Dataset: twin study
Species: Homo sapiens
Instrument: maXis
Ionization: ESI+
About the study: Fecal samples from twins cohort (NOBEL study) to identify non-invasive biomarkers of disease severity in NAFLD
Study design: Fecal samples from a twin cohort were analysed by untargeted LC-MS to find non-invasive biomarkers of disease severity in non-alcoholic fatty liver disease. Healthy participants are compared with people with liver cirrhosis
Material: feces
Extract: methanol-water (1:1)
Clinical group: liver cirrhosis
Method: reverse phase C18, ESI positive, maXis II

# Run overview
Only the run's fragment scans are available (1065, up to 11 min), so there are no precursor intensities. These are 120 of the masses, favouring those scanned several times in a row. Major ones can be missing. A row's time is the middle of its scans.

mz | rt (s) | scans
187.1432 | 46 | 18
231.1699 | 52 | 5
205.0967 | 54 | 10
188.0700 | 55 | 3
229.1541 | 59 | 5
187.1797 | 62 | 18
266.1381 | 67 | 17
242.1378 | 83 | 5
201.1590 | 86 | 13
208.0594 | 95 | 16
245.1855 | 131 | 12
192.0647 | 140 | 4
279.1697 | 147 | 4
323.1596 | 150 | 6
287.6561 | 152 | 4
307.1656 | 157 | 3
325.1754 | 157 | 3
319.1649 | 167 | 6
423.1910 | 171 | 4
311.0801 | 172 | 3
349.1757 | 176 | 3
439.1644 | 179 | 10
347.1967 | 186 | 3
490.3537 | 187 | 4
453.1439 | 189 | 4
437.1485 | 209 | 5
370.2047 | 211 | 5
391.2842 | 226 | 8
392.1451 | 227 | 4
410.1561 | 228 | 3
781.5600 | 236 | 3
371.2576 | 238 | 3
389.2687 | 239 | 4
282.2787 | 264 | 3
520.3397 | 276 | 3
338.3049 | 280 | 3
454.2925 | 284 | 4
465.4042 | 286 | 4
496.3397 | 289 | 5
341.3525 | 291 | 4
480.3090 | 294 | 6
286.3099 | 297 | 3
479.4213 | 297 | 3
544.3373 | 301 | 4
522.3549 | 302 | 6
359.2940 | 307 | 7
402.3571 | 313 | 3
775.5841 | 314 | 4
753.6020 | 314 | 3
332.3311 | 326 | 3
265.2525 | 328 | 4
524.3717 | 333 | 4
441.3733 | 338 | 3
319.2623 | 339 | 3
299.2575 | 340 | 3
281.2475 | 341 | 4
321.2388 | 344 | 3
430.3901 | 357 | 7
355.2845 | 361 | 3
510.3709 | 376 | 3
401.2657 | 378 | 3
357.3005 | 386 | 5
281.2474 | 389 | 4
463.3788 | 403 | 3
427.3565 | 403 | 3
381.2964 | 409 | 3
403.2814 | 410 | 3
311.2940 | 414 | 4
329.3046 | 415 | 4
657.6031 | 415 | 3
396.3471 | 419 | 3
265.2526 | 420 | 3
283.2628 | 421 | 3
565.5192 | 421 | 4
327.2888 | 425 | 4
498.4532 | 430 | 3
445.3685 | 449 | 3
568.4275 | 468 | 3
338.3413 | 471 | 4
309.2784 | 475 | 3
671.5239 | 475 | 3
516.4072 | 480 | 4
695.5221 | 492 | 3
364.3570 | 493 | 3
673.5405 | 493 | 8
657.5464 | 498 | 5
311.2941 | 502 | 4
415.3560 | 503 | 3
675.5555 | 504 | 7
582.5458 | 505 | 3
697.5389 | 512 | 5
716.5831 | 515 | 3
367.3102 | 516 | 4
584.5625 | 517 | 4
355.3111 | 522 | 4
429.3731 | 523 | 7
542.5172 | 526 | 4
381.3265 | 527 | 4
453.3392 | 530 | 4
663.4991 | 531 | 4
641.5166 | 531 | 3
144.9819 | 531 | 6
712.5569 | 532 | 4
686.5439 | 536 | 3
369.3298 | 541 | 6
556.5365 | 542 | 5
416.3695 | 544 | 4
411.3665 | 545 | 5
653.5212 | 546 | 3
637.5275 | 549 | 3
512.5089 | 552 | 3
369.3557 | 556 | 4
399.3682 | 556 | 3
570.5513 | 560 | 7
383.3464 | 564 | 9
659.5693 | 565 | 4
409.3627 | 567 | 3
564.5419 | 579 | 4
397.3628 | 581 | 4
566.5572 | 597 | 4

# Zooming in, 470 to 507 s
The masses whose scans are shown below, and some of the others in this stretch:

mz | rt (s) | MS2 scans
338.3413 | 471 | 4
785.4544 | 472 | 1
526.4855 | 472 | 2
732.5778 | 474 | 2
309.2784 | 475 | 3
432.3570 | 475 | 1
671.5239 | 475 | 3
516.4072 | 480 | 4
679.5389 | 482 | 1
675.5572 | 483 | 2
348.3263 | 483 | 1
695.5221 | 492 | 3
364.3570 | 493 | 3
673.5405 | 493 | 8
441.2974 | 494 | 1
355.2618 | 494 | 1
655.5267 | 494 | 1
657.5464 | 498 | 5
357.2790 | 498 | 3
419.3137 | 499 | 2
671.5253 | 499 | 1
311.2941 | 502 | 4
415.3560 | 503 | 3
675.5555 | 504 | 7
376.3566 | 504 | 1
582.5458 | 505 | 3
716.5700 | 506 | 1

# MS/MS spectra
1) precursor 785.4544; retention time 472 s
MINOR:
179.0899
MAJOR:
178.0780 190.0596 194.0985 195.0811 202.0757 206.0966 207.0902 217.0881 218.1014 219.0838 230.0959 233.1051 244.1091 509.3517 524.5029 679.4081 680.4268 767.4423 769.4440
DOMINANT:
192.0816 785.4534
Losses from the precursor: H2O to 767.4423.

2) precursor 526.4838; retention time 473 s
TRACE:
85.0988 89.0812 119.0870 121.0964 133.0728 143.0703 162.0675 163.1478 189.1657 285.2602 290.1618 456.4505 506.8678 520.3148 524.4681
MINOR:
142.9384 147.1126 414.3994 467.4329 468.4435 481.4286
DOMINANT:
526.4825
By mass alone: 163.1478 C12H19+, 121.0964 C4H13N2O2+.

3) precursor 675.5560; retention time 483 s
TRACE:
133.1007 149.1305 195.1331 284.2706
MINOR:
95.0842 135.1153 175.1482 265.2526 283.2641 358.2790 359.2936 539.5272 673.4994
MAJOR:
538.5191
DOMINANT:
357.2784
Ion C42H75O6+, likely [M+H]+ of C42H74O6; structure open.
Peaks:
  95.0842: C7H11+
  133.1007: C10H13+
  135.1153: C10H15+
  149.1305: C11H17+
  357.2784: C24H37O2+
  359.2936: C24H39O2+
Possible structures for C42H74O6 [M+H]+ (probability):
  CCCCCCC(O)CCCCCCCCCCC(=O)OC1CCC2(C)C(C1)CC(O)C1C2CCC2(C)C(C(C)CCC(=O)O)CCC12 (in silico), p=16%
  CCCCCCCCCCCCCCCCCC(=O)OC1CCC2(C)C(C1)CC(O)C1C2CC(O)C2(C)C(C(C)CCC(=O)O)CCC12, p=5%
  CCCCCCC(O)CCCCCCCCCCC(=O)OC1CCC2(C)C(CCC3C2CC(O)C2(C)C(C(C)CCC(=O)O)CCC32)C1 (in silico), p=3%
  none of these, p=76%

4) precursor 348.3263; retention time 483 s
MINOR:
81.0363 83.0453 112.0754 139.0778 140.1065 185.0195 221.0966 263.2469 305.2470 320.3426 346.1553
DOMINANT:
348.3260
Best ion formula, uncertain: C23H42NO+. A better scan would help confirm this.

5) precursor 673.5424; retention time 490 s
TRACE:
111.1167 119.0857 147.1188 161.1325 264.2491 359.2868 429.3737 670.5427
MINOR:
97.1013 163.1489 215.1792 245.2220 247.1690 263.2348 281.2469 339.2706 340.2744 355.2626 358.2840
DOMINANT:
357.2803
Ion formula C42H73O6+; adduct and structure open. A better scan would help confirm this.

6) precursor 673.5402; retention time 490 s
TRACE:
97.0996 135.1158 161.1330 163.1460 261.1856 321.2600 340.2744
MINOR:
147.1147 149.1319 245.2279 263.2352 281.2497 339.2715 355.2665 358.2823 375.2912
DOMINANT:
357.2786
Best ion formula, uncertain: C42H73O6+. A better scan would help confirm this.

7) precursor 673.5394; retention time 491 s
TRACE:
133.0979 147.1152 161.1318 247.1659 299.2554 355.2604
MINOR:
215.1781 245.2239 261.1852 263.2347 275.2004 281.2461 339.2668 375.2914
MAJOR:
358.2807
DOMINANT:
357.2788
Ion formula C42H73O6+; adduct and structure open.

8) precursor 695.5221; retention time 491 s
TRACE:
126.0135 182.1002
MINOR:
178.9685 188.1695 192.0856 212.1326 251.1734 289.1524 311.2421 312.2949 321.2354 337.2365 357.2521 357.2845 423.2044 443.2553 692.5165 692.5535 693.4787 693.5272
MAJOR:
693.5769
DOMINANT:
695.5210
Best ion formula, uncertain: C42H72NaO6+. This ion alone may not settle the call.

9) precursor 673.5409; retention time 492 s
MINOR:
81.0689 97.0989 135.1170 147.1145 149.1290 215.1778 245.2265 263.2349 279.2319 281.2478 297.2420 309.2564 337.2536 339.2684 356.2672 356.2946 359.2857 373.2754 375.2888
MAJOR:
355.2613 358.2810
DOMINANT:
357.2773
Ion C42H73O6+, likely [M+H]+ of C42H72O6; structure open.
Peaks:
  81.0689: C6H9+
  215.1778: C16H23+
  263.2349: C18H31O+
  297.2420: C18H33O3+
  309.2564: C23H33+
  355.2613: C24H35O2+
  357.2773: C24H37O2+
  375.2888: C24H39O3+

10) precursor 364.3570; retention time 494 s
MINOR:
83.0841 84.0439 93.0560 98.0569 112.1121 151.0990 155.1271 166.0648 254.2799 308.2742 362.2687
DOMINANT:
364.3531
Best ion formula, uncertain: C24H46NO+.

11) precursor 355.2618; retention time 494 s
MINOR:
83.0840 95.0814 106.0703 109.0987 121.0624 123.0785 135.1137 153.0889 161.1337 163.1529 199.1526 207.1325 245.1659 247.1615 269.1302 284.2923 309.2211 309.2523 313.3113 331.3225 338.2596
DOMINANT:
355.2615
Best ion formula, uncertain: C24H35O2+. A better scan would help confirm this.

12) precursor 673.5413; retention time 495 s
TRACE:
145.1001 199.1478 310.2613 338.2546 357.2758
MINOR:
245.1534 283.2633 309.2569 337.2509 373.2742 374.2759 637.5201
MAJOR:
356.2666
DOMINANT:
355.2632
Ion formula C42H73O6+; adduct and structure open. A better scan would help confirm this.

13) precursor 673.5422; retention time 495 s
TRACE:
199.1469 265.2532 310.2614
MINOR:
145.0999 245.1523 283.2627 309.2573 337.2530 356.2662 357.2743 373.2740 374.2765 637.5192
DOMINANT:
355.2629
Ion formula C42H73O6+; adduct and structure open. A better scan would help confirm this.

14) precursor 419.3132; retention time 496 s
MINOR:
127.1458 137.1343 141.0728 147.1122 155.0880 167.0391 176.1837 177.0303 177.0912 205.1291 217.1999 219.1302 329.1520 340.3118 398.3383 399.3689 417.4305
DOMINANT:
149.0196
Ion formula C26H43O4+; adduct and structure open. A better scan would help confirm this. Much of the strong signal is not assigned to this ion.

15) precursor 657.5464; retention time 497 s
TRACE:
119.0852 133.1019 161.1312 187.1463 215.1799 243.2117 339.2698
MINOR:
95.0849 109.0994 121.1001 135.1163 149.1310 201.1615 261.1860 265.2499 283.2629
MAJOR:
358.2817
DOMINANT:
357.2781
Ion C42H73O5+, likely [M+H]+ of C42H72O5; structure open. Class: Steroids and steroid derivatives.
Peaks:
  95.0849: C7H11+
  109.0994: C8H13+
  119.0852: C9H11+
  121.1001: C9H13+
  135.1163: C10H15+
  149.1310: C11H17+
  161.1312: C12H17+
  187.1463: C14H19+
  201.1615: C15H21+
  265.2499: C18H33O+
  283.2629: C18H35O2+
  357.2781: C24H37O2+

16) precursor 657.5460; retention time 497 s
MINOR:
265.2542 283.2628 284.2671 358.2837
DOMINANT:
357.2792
Ion formula C42H73O5+; adduct and structure open. A better scan would help confirm this.

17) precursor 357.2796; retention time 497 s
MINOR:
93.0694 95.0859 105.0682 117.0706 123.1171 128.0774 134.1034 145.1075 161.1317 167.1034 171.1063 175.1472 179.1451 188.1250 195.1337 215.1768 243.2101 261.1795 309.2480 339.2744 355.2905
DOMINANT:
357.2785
Best ion formula, uncertain: C24H37O2+. A better scan would help confirm this.

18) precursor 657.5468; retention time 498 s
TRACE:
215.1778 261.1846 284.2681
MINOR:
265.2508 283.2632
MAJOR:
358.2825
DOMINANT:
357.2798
Ion C42H73O5+, likely [M+H]+ of C42H72O5; structure open.

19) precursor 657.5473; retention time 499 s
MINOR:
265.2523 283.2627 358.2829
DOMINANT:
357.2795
Ion C42H73O5+, likely [M+H]+ of C42H72O5; structure open.

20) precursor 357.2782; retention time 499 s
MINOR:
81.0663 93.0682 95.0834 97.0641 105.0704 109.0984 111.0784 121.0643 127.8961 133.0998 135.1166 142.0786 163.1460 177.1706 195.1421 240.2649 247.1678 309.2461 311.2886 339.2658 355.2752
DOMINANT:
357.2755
Ion formula C24H37O2+; adduct and structure open. Possibly formed in the source.

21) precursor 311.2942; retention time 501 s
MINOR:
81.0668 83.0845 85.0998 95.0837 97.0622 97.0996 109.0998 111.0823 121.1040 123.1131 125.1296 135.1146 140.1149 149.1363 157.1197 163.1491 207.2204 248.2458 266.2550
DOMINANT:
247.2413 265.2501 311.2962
Candidate ion formulas, none certain: C20H39O2+, score 0.66. Top candidate: [M+H]+ of C20H38O2. If C20H39O2+: assigned ions: 265.2501 C18H33O+, 247.2413 C18H31+, 109.0998 C8H13+, 97.0996 C7H13+, 85.0998 C6H13+, 83.0845 C6H11+. Losses from the precursor: C2H6O to 265.2501.

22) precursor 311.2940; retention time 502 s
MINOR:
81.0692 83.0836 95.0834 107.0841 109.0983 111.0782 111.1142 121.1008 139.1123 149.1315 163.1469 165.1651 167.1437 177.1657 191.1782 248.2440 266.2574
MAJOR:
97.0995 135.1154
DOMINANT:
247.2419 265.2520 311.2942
Ion formula C20H39O2+; adduct and structure open. A better scan would help confirm this.

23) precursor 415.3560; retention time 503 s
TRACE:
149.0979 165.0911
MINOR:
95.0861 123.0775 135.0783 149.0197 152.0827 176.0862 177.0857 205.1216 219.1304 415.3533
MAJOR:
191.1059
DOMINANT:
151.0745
Best ion formula, uncertain: C28H47O2+. A better scan would help confirm this.
Peaks:
  151.0745: C9H11O2+
  191.1059: C12H15O2+
  205.1216: C13H17O2+
  415.3533: C28H47O2+ (precursor)
Possible structures for C28H46O2 [M+H]+ (probability):
  CC(=CCCC(C)CCCC1(C)CCc2cc(O)c(C)c(C)c2O1)CCCC(C)C, p=7%
  CC(C)=CCCC(C)CCCC(C)CCCC1(C)CCc2cc(O)c(C)c(C)c2O1, p=6%
  CC(=CCCC1(C)CCc2cc(O)c(C)c(C)c2O1)CCCC(C)CCCC(C)C, p=6%
  dehydro-gamma-tocopherol, Cc1c(O)cc2c(c1C)OC(C)(CCCC(C)CCCC(C)CCCC(C)C)C=C2, p=5%
  CC(=CCCC(C)CCCC1(C)CCc2c(C)c(O)cc(C)c2O1)CCCC(C)C, p=5%
  none of these, p=71%

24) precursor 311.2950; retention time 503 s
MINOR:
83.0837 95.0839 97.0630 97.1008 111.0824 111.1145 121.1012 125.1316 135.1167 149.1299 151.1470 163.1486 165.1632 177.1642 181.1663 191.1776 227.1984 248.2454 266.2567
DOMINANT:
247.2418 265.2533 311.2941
Ion formula C20H39O2+; adduct and structure open. A better scan would help confirm this.

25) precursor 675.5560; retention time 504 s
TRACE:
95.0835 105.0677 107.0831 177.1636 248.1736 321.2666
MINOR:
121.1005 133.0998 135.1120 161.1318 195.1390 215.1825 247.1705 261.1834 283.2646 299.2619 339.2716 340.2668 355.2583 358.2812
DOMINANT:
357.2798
Ion formula C42H75O6+; adduct and structure open. A better scan would help confirm this.

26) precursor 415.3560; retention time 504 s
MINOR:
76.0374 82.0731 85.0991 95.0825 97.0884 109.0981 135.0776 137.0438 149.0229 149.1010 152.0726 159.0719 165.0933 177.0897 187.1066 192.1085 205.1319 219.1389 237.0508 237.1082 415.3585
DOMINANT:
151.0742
Best ion formula, uncertain: C28H47O2+.
Peaks:
  151.0742: C9H11O2+
  177.0897: C11H13O2+
  415.3585: C28H47O2+ (precursor)
Possible structures for C28H46O2 [M+H]+ (probability):
  CC(=CCCC1(C)CCc2cc(O)c(C)c(C)c2O1)CCCC(C)CCCC(C)C, p=20%
  CC(=CCCC1(C)CCc2c(C)c(O)cc(C)c2O1)CCCC(C)CCCC(C)C, p=7%
  CC(=CCCC(C)CCCC1(C)CCc2cc(O)c(C)c(C)c2O1)CCCC(C)C, p=7%
  CC(C)=CCCC(C)CCCC(C)CCCC1(C)CCc2cc(O)c(C)c(C)c2O1, p=6%
  none of these, p=60%

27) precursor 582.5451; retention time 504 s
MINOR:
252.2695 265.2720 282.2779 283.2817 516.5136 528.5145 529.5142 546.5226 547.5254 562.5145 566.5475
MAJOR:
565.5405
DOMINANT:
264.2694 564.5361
Ion formula C36H72NO4+; adduct and structure open. A better scan would help confirm this.

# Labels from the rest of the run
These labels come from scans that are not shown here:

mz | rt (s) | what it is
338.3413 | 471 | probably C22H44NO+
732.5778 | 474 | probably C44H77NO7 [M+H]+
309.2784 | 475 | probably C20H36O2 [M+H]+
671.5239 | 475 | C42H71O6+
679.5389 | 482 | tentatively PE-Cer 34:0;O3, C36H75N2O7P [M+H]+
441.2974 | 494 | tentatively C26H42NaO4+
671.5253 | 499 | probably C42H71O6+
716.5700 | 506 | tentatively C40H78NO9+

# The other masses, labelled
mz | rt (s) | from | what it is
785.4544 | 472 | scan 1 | no label
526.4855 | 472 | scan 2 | no label
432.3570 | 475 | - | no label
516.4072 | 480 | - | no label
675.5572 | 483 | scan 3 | probably C42H74O6 [M+H]+
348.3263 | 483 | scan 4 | tentatively C23H42NO+
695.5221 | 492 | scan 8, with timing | probably [M+Na]+ of the molecule that gives 673.5405 (C42H72O6)
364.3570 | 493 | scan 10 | tentatively C24H46NO+
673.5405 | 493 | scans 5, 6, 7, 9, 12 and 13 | probably C42H72O6 [M+H]+
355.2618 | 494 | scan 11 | tentatively C24H35O2+
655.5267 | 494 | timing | probably [M+H-H2O]+ of the molecule that gives 673.5405 (C42H72O6)
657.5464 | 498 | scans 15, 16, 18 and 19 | probably C42H72O5 [M+H]+
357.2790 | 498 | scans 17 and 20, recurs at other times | tentatively C24H37O2+ (perhaps background, or a peak's tail)
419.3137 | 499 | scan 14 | probably C26H43O4+ (the spectrum may be mixed)
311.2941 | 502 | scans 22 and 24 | probably C20H39O2+
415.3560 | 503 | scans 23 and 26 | tentatively C28H47O2+
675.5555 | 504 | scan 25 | probably C42H75O6+
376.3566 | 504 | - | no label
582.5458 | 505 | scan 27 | probably C36H72NO4+

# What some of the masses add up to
- At 493 s, 3 masses probably come from one molecule, C42H72O6: 673.5405 [M+H]+, 695.5221 [M+Na]+ and 655.5267 [M+H-H2O]+.